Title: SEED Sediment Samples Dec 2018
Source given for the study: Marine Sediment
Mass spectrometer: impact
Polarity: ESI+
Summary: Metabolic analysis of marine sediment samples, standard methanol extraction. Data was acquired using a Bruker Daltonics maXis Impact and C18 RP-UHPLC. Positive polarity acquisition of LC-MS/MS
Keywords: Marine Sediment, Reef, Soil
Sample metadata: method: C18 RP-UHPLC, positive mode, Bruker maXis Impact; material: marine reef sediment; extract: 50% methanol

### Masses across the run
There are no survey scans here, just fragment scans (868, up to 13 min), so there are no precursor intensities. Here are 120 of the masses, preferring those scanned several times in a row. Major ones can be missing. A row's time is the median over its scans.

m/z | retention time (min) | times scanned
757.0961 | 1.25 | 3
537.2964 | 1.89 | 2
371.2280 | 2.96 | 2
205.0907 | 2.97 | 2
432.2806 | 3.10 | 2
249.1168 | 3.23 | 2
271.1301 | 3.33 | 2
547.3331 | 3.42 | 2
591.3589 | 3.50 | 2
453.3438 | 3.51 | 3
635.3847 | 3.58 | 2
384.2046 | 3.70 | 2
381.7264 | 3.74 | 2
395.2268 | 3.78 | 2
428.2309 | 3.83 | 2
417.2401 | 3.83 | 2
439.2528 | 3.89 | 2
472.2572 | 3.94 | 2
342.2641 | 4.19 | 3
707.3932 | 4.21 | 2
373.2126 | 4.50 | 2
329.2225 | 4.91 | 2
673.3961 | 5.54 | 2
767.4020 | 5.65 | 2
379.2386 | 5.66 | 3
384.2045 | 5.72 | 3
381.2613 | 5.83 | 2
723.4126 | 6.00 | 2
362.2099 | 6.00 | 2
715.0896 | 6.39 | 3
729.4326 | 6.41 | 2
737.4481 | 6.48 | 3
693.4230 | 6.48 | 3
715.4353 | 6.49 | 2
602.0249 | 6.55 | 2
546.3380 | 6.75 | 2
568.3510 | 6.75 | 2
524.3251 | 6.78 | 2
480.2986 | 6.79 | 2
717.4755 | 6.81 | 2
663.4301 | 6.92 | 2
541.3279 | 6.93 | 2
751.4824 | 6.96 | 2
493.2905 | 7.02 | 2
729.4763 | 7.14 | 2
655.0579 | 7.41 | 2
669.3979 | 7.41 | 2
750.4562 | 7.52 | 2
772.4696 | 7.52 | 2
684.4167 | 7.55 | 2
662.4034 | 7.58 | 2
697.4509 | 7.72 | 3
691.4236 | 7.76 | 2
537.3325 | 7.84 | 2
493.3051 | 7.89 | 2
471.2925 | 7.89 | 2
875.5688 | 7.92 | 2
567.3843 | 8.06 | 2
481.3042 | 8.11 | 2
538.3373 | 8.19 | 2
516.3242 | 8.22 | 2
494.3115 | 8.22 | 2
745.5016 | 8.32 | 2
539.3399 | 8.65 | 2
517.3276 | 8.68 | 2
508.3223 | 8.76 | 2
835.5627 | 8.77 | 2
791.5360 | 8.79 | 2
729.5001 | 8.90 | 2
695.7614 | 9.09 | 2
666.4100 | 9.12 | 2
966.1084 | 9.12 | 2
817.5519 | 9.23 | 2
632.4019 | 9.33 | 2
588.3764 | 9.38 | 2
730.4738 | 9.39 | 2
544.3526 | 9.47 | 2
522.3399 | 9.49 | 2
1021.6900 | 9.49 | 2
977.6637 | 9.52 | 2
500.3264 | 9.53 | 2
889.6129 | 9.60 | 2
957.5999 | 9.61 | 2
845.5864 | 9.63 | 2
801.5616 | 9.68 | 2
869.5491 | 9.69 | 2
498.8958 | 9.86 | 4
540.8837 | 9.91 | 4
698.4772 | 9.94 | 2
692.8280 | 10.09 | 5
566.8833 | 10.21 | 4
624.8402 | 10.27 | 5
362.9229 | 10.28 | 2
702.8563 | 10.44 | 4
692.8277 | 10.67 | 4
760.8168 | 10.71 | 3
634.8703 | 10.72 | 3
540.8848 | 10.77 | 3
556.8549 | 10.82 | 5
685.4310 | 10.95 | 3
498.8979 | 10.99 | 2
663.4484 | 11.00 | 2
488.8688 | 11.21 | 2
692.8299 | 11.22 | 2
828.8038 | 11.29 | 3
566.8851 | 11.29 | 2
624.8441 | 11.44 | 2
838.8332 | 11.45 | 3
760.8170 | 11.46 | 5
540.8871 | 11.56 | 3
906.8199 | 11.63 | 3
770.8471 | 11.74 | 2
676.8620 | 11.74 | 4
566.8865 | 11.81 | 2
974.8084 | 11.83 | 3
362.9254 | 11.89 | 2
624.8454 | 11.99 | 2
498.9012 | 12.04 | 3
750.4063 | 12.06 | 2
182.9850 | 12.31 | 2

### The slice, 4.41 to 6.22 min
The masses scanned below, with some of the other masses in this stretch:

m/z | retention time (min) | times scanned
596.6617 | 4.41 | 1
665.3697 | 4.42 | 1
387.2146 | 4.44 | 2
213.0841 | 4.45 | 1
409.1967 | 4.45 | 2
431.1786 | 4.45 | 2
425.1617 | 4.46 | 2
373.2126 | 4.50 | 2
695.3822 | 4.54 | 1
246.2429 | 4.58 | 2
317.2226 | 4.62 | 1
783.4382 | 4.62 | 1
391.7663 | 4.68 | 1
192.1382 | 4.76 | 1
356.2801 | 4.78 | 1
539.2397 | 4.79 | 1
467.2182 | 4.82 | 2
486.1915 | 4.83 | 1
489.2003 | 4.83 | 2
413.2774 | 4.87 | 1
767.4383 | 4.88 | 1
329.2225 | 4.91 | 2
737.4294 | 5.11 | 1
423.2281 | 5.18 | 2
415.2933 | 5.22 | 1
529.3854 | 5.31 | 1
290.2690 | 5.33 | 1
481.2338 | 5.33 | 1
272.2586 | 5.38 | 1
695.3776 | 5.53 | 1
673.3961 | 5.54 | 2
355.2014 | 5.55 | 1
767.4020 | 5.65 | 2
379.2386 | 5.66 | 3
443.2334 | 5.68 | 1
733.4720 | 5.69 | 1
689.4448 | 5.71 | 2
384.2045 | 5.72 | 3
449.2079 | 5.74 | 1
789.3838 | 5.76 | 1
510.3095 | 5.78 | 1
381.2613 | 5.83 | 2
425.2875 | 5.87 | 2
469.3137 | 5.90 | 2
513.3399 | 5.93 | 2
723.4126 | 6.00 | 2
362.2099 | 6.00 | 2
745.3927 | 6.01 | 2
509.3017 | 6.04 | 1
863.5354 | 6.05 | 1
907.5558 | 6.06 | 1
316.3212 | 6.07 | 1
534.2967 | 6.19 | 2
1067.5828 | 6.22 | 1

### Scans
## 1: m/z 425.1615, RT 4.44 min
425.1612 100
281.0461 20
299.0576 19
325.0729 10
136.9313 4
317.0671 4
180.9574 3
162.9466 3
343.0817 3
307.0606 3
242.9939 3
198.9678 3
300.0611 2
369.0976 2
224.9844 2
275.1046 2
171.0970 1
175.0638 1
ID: Likely metal adduct ion.

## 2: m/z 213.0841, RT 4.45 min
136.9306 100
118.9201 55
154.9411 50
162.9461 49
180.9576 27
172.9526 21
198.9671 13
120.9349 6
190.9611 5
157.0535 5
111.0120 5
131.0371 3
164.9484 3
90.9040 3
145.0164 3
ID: Likely inorganic or metal-containing ion.

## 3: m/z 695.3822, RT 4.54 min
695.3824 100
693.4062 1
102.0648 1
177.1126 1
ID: Ion formula probably C31H60NaO15+. Another ion of the same compound would help confirm this.

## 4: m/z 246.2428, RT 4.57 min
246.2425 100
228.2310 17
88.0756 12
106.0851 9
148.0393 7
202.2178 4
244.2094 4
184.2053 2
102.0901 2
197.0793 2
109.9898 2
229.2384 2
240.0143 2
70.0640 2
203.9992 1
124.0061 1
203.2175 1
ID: Composition C14H32NO2+; not identified further. This scan alone may not settle the call.
Peak formulas, by exact mass: 246.2425 precursor | 228.2310 C14H30NO+ (H2O lost) | 184.2053 C12H26N+ (C2H6O2 lost)

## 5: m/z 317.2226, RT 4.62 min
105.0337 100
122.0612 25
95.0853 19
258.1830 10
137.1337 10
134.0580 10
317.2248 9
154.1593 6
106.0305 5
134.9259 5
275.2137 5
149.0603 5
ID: Candidate ion formulas, none certain: C19H29N2O2+ 0.56. Top candidate: [M+H]+ of C19H28N2O2. Assuming C19H29N2O2+: assigned product ions: 154.1593 C10H20N+, 149.0603 C9H9O2+, 105.0337 C7H5O+, 95.0853 C7H11+.

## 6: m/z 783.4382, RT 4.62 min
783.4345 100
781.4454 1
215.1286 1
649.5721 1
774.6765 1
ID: Ion formula probably C35H68NaO17+. Another ion of the same compound would help confirm this.

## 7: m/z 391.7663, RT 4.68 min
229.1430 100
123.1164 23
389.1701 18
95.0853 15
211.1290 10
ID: By mass alone: 123.1164 C9H15+, 95.0853 C7H11+.

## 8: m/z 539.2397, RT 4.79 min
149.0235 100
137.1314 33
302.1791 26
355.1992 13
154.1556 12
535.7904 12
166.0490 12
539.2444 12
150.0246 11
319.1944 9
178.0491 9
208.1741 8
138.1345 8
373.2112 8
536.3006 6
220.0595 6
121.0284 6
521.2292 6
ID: Ion C29H35N2O8+, likely [M+H]+ of C29H34N2O8; structure open.
Peak formulas, by exact mass: 539.2444 precursor | 521.2292 C29H33N2O7+ (H2O lost) | 373.2112 C21H29N2O4+ | 355.1992 C18H29NO6+• | 220.0595 C11H10NO4+ | 178.0491 C9H8NO3+ | 166.0490 C8H8NO3+ | 149.0235 C8H5O3+ | 137.1314 C10H17+ | 121.0284 C7H5O2+

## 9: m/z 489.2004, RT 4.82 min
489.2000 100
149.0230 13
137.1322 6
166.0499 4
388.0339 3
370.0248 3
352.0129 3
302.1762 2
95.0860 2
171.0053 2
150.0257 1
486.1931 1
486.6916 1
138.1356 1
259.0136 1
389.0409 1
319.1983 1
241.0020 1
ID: Ion C26H30N2NaO6+, likely [M+Na]+ of C26H30N2O6; structure open. Another ion of the same compound would help confirm this.
Peak formulas, by exact mass: 489.2000 precursor | 302.1762 C21H22N2+• | 166.0499 C8H8NO3+ | 149.0230 C8H5O3+ | 137.1322 C10H17+ | 95.0860 C7H11+

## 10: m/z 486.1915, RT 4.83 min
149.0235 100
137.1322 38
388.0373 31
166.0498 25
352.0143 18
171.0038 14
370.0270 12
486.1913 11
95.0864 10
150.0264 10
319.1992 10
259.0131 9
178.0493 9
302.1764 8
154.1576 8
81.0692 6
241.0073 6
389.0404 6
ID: By mass alone: 137.1322 C10H17+, 81.0692 C6H9+.

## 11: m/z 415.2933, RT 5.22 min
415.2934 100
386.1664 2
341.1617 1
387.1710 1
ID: Composition C23H40N2NaO3+; not identified further. Another ion of the same compound would help confirm this.

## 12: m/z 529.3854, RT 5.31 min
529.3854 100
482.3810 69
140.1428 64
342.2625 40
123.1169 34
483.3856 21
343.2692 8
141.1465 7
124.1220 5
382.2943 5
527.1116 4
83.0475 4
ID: Ion formula probably C28H53N2O7+.
Peak formulas, by exact mass: 529.3854 precursor | 382.2943 C22H40NO4+ | 342.2625 C19H36NO4+ | 140.1428 C9H18N+ | 123.1169 C9H15+

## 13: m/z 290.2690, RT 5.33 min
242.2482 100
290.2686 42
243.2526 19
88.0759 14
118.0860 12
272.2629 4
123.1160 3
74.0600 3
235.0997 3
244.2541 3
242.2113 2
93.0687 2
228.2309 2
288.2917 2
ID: Ion formula probably C16H36NO3+.
Peak formulas, by exact mass: 290.2686 precursor | 242.2482 C15H32NO+ (CH4O2 lost) | 118.0860 C5H12NO2+ | 88.0759 C4H10NO+
Chance of each structure for C16H36NO3 [M]+: dodecyl-hydroxy-bis(2-hydroxyethyl)azanium, CCCCCCCCCCCC[N+](O)(CCO)CCO (43%) | not listed (57%)

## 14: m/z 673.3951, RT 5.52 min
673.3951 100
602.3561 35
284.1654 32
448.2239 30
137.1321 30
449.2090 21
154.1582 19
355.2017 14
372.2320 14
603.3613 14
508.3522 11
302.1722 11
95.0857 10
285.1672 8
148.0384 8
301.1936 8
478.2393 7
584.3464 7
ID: Ion formula probably C39H53N4O6+.
Peak formulas, by exact mass: 673.3951 precursor | 602.3561 C36H48N3O5+ (C3H5NO lost) | 584.3464 C36H46N3O4+ (C3H7NO2 lost) | 508.3522 C31H46N3O3+ | 372.2320 C26H30NO+ | 355.2017 C21H27N2O3+ | 301.1936 C23H25+ | 154.1582 C10H20N+ | 148.0384 C8H6NO2+ | 137.1321 C10H17+ | 95.0857 C7H11+

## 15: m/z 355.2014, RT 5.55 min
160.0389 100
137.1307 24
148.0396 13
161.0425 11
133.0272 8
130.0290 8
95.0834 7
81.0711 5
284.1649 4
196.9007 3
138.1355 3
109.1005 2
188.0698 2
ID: Ion formula probably C21H27N2O3+.
Peak formulas, by exact mass: 284.1649 C18H22NO2+ (C3H5NO lost) | 160.0389 C9H6NO2+ | 148.0396 C8H6NO2+

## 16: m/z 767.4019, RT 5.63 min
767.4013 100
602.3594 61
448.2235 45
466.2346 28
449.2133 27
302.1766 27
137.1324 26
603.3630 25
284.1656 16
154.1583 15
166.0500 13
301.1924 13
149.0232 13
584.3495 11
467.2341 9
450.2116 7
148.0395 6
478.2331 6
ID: Ion C44H55N4O8+, likely [M+H]+ of C44H54N4O8; structure open.
Peak formulas, by exact mass: 767.4013 precursor | 478.2331 C27H32N3O5+ | 467.2341 C30H31N2O3+ | 450.2116 C23H32NO8+ | 448.2235 C26H30N3O4+ | 302.1766 C21H22N2+• | 166.0500 C8H8NO3+ | 154.1583 C10H20N+ | 149.0232 C8H5O3+ | 148.0395 C8H6NO2+ | 137.1324 C10H17+

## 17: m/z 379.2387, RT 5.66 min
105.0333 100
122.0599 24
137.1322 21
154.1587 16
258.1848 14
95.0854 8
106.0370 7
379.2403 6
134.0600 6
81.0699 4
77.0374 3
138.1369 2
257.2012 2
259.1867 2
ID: [M+H]+ of C24H30N2O2; best candidate, uncertain: N-[(5-benzamido-1,3,3-trimethylcyclohexyl)methyl]benzamide, CC1(C)CC(NC(=O)c2ccccc2)CC(C)(CNC(=O)c2ccccc2)C1.
Peak formulas, by exact mass: 379.2403 precursor | 258.1848 C17H24NO+ | 154.1587 C10H20N+ | 137.1322 C10H17+ | 134.0600 C8H8NO+ | 122.0599 C7H8NO+ | 105.0333 C7H5O+ | 95.0854 C7H11+ | 81.0699 C6H9+
Chance of each structure for C24H30N2O2 [M+H]+: N-[(5-benzamido-1,3,3-trimethylcyclohexyl)methyl]benzamide, CC1(C)CC(NC(=O)c2ccccc2)CC(C)(CNC(=O)c2ccccc2)C1 (65%) | N-[4-(2-benzamidopropan-2-yl)-1-methylcyclohexyl]benzamide, CC1(NC(=O)c2ccccc2)CCC(C(C)(C)NC(=O)c2ccccc2)CC1 (4%) | not listed (31%)

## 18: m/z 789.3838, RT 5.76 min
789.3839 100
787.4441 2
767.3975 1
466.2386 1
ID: Ion formula probably C44H54N4NaO8+. Another ion of the same compound would help confirm this.

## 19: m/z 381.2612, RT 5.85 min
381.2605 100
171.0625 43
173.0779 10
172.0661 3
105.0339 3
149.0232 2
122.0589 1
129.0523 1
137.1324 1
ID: Candidate ion formulas, none certain: C20H38NaO5+ 0.12.

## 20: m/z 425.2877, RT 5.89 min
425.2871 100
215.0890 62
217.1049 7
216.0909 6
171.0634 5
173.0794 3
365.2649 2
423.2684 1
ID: Ion C22H42NaO6+, likely [M+Na]+ of C22H42O6; structure open.
Peak formulas, by exact mass: 425.2871 precursor | 217.1049 C8H18NaO5+ | 215.0890 C8H16NaO5+ | 171.0634 C6H12NaO4+

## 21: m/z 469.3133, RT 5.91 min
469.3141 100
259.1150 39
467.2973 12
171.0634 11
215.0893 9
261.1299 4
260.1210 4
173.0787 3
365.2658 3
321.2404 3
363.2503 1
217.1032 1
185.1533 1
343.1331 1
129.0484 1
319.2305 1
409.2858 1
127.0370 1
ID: Candidate ion formulas, none certain: C24H46NaO7+ 0.48.

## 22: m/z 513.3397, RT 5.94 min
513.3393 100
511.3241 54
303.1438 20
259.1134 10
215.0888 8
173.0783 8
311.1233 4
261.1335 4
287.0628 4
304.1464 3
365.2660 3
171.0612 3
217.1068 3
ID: Ion formula probably C26H50NaO8+.

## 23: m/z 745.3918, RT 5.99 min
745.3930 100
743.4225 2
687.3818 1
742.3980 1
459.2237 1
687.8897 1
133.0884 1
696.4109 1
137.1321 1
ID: Ion formula probably C43H54N4NaO6+. Another ion of the same compound would help confirm this.

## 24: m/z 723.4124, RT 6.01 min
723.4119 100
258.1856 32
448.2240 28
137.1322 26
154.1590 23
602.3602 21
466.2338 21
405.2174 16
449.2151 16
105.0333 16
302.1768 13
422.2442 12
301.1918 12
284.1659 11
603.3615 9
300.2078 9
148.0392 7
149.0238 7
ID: Ion C43H55N4O6+, likely [M+H]+ of C43H54N4O6; structure open.
Peak formulas, by exact mass: 723.4119 precursor | 466.2338 C26H32N3O5+ | 422.2442 C25H32N3O3+ | 405.2174 C25H29N2O3+ | 302.1768 C21H22N2+• | 301.1918 C18H25N2O2+ | 258.1856 C17H24NO+ | 154.1590 C10H20N+ | 149.0238 C8H5O3+ | 148.0392 C8H6NO2+ | 137.1322 C10H17+ | 105.0333 C7H5O+

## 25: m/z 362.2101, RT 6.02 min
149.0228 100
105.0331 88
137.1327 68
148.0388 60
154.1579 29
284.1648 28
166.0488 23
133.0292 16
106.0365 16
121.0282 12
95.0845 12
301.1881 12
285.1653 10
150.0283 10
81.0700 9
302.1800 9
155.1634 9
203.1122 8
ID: Candidate ion formulas, none certain: C17H33NO5P+ 0.09. By mass alone: 137.1327 C10H17+, 81.0700 C6H9+.

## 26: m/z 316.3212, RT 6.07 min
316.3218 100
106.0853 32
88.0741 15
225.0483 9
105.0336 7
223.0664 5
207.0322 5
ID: Composition C19H42NO2+; not identified further. This scan alone may not settle the call.

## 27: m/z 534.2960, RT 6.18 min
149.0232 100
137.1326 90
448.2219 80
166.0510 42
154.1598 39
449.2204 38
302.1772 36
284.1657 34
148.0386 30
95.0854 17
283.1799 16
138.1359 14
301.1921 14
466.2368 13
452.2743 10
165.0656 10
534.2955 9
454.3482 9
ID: By mass alone: 137.1326 C10H17+, 95.0854 C7H11+.

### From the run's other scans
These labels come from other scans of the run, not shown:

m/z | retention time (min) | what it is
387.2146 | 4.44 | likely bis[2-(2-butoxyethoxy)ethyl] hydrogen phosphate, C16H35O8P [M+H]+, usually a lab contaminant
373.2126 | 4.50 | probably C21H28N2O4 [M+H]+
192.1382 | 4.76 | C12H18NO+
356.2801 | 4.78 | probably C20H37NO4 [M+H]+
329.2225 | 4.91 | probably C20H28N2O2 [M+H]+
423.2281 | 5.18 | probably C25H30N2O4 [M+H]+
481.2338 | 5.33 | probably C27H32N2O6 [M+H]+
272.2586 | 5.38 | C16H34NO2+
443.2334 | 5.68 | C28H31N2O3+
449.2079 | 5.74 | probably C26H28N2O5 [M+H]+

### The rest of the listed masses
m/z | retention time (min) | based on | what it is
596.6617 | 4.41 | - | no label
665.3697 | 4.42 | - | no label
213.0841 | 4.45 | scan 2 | probably an inorganic or metal-containing ion
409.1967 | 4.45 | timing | probably [M+Na]+ of the molecule that gives 387.2146 (C16H35O8P), usually a lab contaminant
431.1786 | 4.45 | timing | probably [M+2Na-H]+ of the molecule that gives 387.2146 (C16H35O8P), usually a lab contaminant
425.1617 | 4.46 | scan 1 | probably a metal adduct ion
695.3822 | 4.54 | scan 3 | tentatively C31H60NaO15+
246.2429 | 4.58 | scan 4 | probably C14H32NO2+
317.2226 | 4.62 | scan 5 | no label
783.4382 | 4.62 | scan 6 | tentatively C35H68NaO17+
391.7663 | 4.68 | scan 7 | no label
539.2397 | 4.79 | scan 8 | probably C29H34N2O8 [M+H]+
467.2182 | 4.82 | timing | probably [M+H]+ of the molecule that gives 489.2003 (C26H30N2O6)
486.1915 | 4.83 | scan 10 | no label
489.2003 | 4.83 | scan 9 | probably C26H30N2O6 [M+Na]+
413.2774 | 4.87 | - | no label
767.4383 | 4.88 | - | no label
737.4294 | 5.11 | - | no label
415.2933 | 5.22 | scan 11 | probably C23H40N2NaO3+
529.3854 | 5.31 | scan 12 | tentatively C28H53N2O7+
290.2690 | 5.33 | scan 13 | tentatively C16H36NO3+
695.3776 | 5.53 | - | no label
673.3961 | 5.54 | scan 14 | tentatively C39H53N4O6+
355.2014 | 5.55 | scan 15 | tentatively C21H27N2O3+
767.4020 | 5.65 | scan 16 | probably C44H54N4O8 [M+H]+
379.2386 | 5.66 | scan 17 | tentatively N-[(5-benzamido-1,3,3-trimethylcyclohexyl)methyl]benzamide, C24H30N2O2 [M+H]+, usually a lab contaminant
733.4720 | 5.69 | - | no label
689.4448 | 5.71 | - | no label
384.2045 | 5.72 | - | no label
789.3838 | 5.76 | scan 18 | tentatively C44H54N4NaO8+
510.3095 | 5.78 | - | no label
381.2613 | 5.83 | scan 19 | no label
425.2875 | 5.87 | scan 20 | probably C22H42O6 [M+Na]+
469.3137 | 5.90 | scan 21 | no label
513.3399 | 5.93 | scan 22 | tentatively C26H50NaO8+
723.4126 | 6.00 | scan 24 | probably C43H54N4O6 [M+H]+
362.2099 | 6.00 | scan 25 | no label
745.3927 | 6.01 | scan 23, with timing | probably [M+Na]+ of the molecule that gives 723.4126 (C43H54N4O6)
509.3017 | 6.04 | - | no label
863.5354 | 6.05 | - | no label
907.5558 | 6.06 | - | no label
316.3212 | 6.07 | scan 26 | probably C19H42NO2+
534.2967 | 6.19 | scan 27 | no label
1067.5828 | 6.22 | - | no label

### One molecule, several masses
- At 4.44 min, 3 masses probably come from one molecule, likely bis[2-(2-butoxyethoxy)ethyl] hydrogen phosphate (C16H35O8P), usually a lab contaminant: 387.2146 [M+H]+, 409.1967 [M+Na]+ and 431.1786 [M+2Na-H]+.
- At 4.83 min, 2 masses probably come from one molecule, C26H30N2O6: 489.2003 [M+Na]+ and 467.2182 [M+H]+.
- At 6.00 min, 2 masses probably come from one molecule, C43H54N4O6: 723.4126 [M+H]+ and 745.3927 [M+Na]+.